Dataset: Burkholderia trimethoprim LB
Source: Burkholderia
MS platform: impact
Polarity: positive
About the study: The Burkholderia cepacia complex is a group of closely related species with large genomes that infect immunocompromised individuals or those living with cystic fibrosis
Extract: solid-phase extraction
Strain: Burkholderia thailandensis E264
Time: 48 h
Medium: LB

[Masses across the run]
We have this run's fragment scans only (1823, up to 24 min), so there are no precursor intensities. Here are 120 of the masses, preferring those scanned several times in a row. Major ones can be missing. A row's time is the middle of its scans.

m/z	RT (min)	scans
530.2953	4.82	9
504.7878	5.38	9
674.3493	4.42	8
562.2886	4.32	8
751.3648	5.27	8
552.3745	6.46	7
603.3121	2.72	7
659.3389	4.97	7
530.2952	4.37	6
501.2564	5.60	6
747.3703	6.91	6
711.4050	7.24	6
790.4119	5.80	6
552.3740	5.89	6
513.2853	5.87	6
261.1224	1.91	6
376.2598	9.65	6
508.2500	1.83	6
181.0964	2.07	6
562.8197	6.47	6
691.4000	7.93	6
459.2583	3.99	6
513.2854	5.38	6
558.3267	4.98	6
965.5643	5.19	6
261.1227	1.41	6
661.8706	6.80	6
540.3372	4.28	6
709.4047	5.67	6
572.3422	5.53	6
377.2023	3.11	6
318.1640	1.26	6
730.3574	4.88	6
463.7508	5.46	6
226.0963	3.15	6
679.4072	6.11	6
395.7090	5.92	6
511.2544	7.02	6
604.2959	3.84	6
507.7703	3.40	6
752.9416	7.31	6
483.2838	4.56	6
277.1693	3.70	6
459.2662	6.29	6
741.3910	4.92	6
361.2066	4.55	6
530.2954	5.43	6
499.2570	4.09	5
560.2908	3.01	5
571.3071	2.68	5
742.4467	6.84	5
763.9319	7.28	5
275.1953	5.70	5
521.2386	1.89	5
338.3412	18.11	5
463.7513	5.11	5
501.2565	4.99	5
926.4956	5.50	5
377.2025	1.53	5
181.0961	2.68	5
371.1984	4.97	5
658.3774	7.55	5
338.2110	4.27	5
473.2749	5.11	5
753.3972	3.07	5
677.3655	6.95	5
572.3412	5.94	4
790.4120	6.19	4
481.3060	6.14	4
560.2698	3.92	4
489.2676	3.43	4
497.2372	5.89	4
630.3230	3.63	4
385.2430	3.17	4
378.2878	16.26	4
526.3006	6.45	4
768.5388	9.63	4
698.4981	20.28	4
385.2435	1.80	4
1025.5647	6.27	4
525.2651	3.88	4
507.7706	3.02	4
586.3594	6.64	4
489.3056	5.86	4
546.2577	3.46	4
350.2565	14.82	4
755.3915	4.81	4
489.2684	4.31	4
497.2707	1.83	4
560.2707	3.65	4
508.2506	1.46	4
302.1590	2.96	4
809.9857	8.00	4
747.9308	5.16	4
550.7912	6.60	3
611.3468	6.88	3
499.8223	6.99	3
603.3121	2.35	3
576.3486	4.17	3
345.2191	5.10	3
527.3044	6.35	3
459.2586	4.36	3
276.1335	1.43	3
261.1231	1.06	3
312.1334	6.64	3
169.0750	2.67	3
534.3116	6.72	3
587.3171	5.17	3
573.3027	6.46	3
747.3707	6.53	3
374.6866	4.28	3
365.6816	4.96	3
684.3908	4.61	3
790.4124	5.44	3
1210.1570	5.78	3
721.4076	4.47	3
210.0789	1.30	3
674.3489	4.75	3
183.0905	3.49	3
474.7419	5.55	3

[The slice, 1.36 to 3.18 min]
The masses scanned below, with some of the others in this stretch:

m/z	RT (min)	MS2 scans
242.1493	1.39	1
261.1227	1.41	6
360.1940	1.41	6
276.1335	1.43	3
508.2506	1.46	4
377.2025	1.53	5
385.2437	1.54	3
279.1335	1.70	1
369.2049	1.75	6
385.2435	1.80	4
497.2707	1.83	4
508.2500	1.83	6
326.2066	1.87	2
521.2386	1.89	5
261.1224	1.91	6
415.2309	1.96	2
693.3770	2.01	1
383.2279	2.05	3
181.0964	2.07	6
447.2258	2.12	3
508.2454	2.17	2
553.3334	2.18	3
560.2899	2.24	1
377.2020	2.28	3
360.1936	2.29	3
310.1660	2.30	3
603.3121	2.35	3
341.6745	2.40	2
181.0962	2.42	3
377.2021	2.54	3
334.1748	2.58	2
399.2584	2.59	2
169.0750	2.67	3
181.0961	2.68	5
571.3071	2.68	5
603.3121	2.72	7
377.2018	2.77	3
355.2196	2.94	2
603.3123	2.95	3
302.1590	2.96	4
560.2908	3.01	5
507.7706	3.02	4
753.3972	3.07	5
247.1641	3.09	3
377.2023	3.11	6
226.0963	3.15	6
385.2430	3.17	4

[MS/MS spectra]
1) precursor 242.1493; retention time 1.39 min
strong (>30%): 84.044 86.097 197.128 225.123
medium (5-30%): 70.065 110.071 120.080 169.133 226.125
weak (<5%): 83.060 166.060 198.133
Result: Neutral losses: NH3 to 225.123, CH3NO to 197.128. Fragment formulas: 225.123 C11H17N2O3+, 197.128 C10H17N2O2+, 86.097 C5H12N+, 84.044 C4H6NO+. [M+H]+ of C11H19N3O3; a weak lead is CC(C)CC1NC(=O)C(CCC(N)=O)NC1=O or something close to it.

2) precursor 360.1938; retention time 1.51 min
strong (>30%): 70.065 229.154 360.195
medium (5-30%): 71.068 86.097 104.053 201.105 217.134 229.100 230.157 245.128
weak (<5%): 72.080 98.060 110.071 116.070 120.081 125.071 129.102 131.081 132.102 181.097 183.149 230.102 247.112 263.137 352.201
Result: Assigned product ions: 245.128 C14H17N2O2+, 229.100 C10H17N2O2S+, 201.105 C9H17N2OS+, 104.053 C4H10NS+, 86.097 C5H12N+, 70.065 C4H8N+. Likely formula C16H29N3O4S ([M+H]+, ion C16H30N3O4S+).
Structure candidates for C16H29N3O4S [M+H]+, most likely first:
Met-Pro-Ile, CCC(C)C(NC(=O)C1CCCN1C(=O)C(N)CCSC)C(=O)O, p=0.19
Met-Pro-Leu, CSCCC(N)C(=O)N1CCCC1C(=O)NC(CC(C)C)C(=O)O, p=0.08
Met-Ile-Pro, CCC(C)C(NC(=O)C(N)CCSC)C(=O)N1CCCC1C(=O)O, p=0.07
Met-Leu-Pro, CSCCC(N)C(=O)NC(CC(C)C)C(=O)N1CCCC1C(=O)O, p=0.03
none of these, p=0.63

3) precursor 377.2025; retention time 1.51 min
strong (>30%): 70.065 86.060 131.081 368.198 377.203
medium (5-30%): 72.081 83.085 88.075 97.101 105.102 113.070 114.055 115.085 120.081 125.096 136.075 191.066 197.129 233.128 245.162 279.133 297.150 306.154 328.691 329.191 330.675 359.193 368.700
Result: Neutral losses: H2O to 359.193, C5H8O4 to 245.162. Fragments with one fitting formula: 105.102 C4H13N2O+, 97.101 C7H13+, 88.075 C4H10NO+, 86.060 C4H8NO+, 70.065 C4H8N+. Possible markers: 70.065 (proline immonium). Tentative formulas, best first: C15H29N4O7+, score 0.16.

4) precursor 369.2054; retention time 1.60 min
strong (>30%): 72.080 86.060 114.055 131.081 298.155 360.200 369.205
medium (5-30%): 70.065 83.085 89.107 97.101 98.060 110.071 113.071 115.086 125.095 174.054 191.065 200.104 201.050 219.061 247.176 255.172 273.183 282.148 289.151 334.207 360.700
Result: Fragments with one fitting formula: 97.101 C7H13+, 89.107 C4H13N2+, 86.060 C4H8NO+, 72.080 C4H10N+, 70.065 C4H8N+. Possible markers: 70.065 (proline immonium).

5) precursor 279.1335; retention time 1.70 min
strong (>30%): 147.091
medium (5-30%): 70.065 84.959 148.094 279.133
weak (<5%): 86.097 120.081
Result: Neutral losses: C5H8O4 to 147.091. [M+H]+ of C14H18N2O4, probably alpha-ribazole, Cc1cc2ncn(C3OC(CO)C(O)C3O)c2cc1C. Class: Nucleoside and nucleotide analogues.
Structure candidates for C14H18N2O4 [M+H]+, most likely first:
alpha-ribazole, Cc1cc2ncn(C3OC(CO)C(O)C3O)c2cc1C, p=0.81
none of these, p=0.19

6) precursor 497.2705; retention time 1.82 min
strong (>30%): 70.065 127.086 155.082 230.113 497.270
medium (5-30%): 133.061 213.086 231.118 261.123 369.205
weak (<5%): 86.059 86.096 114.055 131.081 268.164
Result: Assigned product ions: 230.113 C9H16N3O4+, 155.082 C7H11N2O2+, 127.086 C6H11N2O+. [M+H]+ of C22H36N6O7; a weak lead is CCC(C)C(NC(=O)C1CCCN1C(=O)CN)C(=O)N1CCCC1C(=O)NC(CC(N)=O)C(=O)O or something close to it. Class: Polypeptides.
Structure candidates for C22H36N6O7 [M+H]+, most likely first:
CCC(C)C(NC(=O)C1CCCN1C(=O)CN)C(=O)N1CCCC1C(=O)NC(CC(N)=O)C(=O)O, p=0.20
CC(C)CC(NC(=O)C1CCCN1C(=O)CN)C(=O)N1CCCC1C(=O)NC(CC(N)=O)C(=O)O (in silico), p=0.06
none of these, p=0.74

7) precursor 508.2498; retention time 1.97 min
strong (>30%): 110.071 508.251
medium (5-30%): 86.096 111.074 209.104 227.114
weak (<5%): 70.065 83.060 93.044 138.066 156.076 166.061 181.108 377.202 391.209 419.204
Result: Likely formula C22H33N7O7 ([M+H]+, ion C22H34N7O7+). This scan alone may not settle the call.
Structure candidates for C22H33N7O7 [M+H]+, most likely first:
CCC(C)C(NC(=O)CNC(=O)C1CCC(=O)N1)C(=O)NC(Cc1cnc[nH]1)C(=O)NC(C)C(=O)O (in silico), p=0.17
none of these, p=0.83

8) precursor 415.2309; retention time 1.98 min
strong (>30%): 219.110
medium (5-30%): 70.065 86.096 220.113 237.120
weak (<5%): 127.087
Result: Assigned product ions: 86.096 C5H12N+, 70.065 C4H8N+. Ion formula probably C20H32N4NaO4+.

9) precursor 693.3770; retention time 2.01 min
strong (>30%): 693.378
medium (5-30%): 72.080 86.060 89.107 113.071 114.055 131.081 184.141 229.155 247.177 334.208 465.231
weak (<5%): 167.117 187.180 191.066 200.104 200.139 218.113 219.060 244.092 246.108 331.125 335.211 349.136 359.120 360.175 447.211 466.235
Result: Peaks explained: 247.177 C10H23N4O3+, 131.081 C5H11N2O2+, 89.107 C4H13N2+, 86.060 C4H8NO+. Ion formula probably C28H53N8O12+.

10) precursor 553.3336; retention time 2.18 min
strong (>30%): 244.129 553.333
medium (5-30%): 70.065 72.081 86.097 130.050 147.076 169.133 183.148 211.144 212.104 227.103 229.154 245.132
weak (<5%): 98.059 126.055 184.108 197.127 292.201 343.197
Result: Peaks explained: 244.129 C10H18N3O4+, 147.076 C5H11N2O3+. [M+H]+ of C26H44N6O7; a weak lead is CC(C)CC(N)C(=O)N1CCCC1C(=O)NC(C(=O)N1CCCC1C(=O)NC(CCC(N)=O)C(=O)O)C(C)C or something close to it.

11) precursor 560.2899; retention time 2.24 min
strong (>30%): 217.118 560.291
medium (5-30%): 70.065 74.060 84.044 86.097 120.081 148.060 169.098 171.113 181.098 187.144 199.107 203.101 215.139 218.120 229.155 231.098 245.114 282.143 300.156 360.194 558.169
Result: Likely formula C24H41N5O10 ([M+H]+, ion C24H42N5O10+). Class: Polypeptides. This scan alone may not settle the call.
Structure candidates for C24H41N5O10 [M+H]+, most likely first:
CCC(C)C(NC(=O)C(CCC(=O)O)NC(=O)C(N)C(C)O)C(=O)N1CCCC1C(=O)NC(C(=O)O)C(C)O (in silico), p=0.10
CC(C)CC(NC(=O)C(CCC(=O)O)NC(=O)C(N)C(C)O)C(=O)N1CCCC1C(=O)NC(C(=O)O)C(C)O (in silico), p=0.06
none of these, p=0.84

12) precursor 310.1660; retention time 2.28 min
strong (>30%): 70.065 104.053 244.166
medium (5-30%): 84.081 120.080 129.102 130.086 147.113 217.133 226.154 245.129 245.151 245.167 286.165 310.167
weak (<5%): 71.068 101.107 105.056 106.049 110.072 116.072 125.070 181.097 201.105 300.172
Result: Fragments with one fitting formula: 84.081 C5H10N+, 70.065 C4H8N+. Possible markers: 84.081 (lysine or pipecolate immonium), 70.065 (proline immonium).

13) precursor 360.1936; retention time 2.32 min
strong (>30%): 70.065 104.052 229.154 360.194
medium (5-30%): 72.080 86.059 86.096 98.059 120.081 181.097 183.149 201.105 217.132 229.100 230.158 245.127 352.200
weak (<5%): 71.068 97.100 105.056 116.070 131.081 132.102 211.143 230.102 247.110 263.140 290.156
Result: Peaks explained: 245.127 C14H17N2O2+, 229.100 C10H17N2O2S+, 201.105 C9H17N2OS+, 104.052 C4H10NS+, 86.096 C5H12N+, 70.065 C4H8N+. Likely formula C16H29N3O4S ([M+H]+, ion C16H30N3O4S+).
Structure candidates for C16H29N3O4S [M+H]+, most likely first:
Met-Pro-Ile, CCC(C)C(NC(=O)C1CCCN1C(=O)C(N)CCSC)C(=O)O, p=0.19
Met-Pro-Leu, CSCCC(N)C(=O)N1CCCC1C(=O)NC(CC(C)C)C(=O)O, p=0.08
Met-Ile-Pro, CCC(C)C(NC(=O)C(N)CCSC)C(=O)N1CCCC1C(=O)O, p=0.07
Met-Leu-Pro, CSCCC(N)C(=O)NC(CC(C)C)C(=O)N1CCCC1C(=O)O, p=0.03
none of these, p=0.63

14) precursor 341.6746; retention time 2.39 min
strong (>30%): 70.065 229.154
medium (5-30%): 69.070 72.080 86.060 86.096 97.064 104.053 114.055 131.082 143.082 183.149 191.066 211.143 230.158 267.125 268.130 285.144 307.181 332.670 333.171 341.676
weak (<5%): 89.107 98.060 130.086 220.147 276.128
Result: Fragments with one fitting formula: 86.096 C5H12N+, 86.060 C4H8NO+, 72.080 C4H10N+, 70.065 C4H8N+, 69.070 C5H9+. Possible markers: 86.096 (leucine or isoleucine immonium), 70.065 (proline immonium).

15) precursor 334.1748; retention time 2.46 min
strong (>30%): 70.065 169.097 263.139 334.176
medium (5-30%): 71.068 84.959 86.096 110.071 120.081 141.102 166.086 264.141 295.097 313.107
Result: Fragments: 263.139 C14H19N2O3+, 169.097 C8H13N2O2+, 141.102 C7H13N2O+, 70.065 C4H8N+. [M+H]+ of C17H23N3O4; a weak lead is Ala-Pro-Phe, CC(N)C(=O)N1CCCC1C(=O)NC(Cc1ccccc1)C(=O)O or something close to it. Class: Polypeptides.

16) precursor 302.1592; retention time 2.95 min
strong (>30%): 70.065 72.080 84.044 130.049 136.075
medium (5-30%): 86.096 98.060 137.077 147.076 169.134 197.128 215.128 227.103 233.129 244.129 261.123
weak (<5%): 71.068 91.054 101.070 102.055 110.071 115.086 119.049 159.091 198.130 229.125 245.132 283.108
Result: Fragments with one fitting formula: 86.096 C5H12N+, 72.080 C4H10N+, 70.065 C4H8N+. Possible markers: 70.065 (proline immonium).

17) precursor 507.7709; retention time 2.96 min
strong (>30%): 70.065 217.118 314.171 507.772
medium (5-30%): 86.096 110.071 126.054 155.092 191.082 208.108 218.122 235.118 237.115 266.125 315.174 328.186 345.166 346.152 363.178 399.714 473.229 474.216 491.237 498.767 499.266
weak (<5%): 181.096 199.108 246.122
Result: Fragments with one fitting formula: 86.096 C5H12N+, 70.065 C4H8N+. Possible markers: 70.065 (proline immonium).

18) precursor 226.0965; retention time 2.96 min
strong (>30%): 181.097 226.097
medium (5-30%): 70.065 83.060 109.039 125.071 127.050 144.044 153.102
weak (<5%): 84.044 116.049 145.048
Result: Composition C13H12N3O+; not identified further. This scan alone may not settle the call.

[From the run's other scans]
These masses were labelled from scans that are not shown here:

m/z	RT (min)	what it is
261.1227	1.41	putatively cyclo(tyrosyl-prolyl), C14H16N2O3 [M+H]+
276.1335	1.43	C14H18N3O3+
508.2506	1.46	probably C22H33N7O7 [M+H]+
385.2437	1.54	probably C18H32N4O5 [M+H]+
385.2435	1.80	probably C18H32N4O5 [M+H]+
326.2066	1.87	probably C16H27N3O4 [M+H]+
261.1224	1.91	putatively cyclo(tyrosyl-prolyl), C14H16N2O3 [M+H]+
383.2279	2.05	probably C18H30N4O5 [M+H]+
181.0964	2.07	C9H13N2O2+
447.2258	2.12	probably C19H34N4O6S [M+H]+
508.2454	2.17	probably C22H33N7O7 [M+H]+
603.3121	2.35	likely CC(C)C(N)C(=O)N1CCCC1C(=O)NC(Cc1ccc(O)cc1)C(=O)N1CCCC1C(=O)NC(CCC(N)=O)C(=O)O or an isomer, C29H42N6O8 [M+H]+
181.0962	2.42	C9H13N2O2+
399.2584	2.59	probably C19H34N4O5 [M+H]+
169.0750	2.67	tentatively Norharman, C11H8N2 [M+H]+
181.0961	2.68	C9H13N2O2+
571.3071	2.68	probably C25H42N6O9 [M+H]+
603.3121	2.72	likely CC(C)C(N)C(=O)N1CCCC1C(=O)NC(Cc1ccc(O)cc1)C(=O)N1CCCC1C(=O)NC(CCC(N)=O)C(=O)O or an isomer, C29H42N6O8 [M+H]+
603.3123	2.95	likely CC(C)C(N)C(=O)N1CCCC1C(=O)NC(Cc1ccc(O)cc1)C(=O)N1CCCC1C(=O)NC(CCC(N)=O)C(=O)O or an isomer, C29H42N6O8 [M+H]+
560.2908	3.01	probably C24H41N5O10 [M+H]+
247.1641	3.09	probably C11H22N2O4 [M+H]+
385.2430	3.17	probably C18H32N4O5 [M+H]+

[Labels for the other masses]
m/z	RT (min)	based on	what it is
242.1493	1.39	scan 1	tentatively CC(C)CC1NC(=O)C(CCC(N)=O)NC1=O or an isomer, C11H19N3O3 [M+H]+
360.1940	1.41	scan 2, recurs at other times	probably C16H29N3O4S [M+H]+ (perhaps background, or a peak's tail)
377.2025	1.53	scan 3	unknown
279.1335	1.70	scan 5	likely alpha-ribazole, C14H18N2O4 [M+H]+
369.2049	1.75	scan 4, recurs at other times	unknown (perhaps background, or a peak's tail)
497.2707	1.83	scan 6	tentatively CCC(C)C(NC(=O)C1CCCN1C(=O)CN)C(=O)N1CCCC1C(=O)NC(CC(N)=O)C(=O)O or an isomer, C22H36N6O7 [M+H]+
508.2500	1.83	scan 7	probably C22H33N7O7 [M+H]+
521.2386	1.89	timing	probably [2M+H]+ of the molecule that gives 261.1224 (putatively cyclo(tyrosyl-prolyl))
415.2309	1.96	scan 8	tentatively C20H32N4NaO4+
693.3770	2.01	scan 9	tentatively C28H53N8O12+
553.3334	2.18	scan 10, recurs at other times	tentatively CC(C)CC(N)C(=O)N1CCCC1C(=O)NC(C(=O)N1CCCC1C(=O)NC(CCC(N)=O)C(=O)O)C(C)C or an isomer, C26H44N6O7 [M+H]+ (perhaps background, or a peak's tail)
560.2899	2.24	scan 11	probably C24H41N5O10 [M+H]+
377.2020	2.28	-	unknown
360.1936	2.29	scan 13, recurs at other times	probably C16H29N3O4S [M+H]+ (perhaps background, or a peak's tail)
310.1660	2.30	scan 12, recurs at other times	unknown (perhaps background, or a peak's tail)
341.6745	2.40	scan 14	unknown
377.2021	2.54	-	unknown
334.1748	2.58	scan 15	tentatively Ala-Pro-Phe or an isomer, C17H23N3O4 [M+H]+
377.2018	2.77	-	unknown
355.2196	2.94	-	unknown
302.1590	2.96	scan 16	unknown
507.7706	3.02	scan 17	unknown
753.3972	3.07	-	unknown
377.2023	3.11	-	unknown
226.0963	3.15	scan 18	probably C13H12N3O+

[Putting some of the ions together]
- At 1.91 min, 2 masses probably come from one molecule, putatively cyclo(tyrosyl-prolyl) (C14H16N2O3): 261.1224 [M+H]+ and 521.2386 [2M+H]+.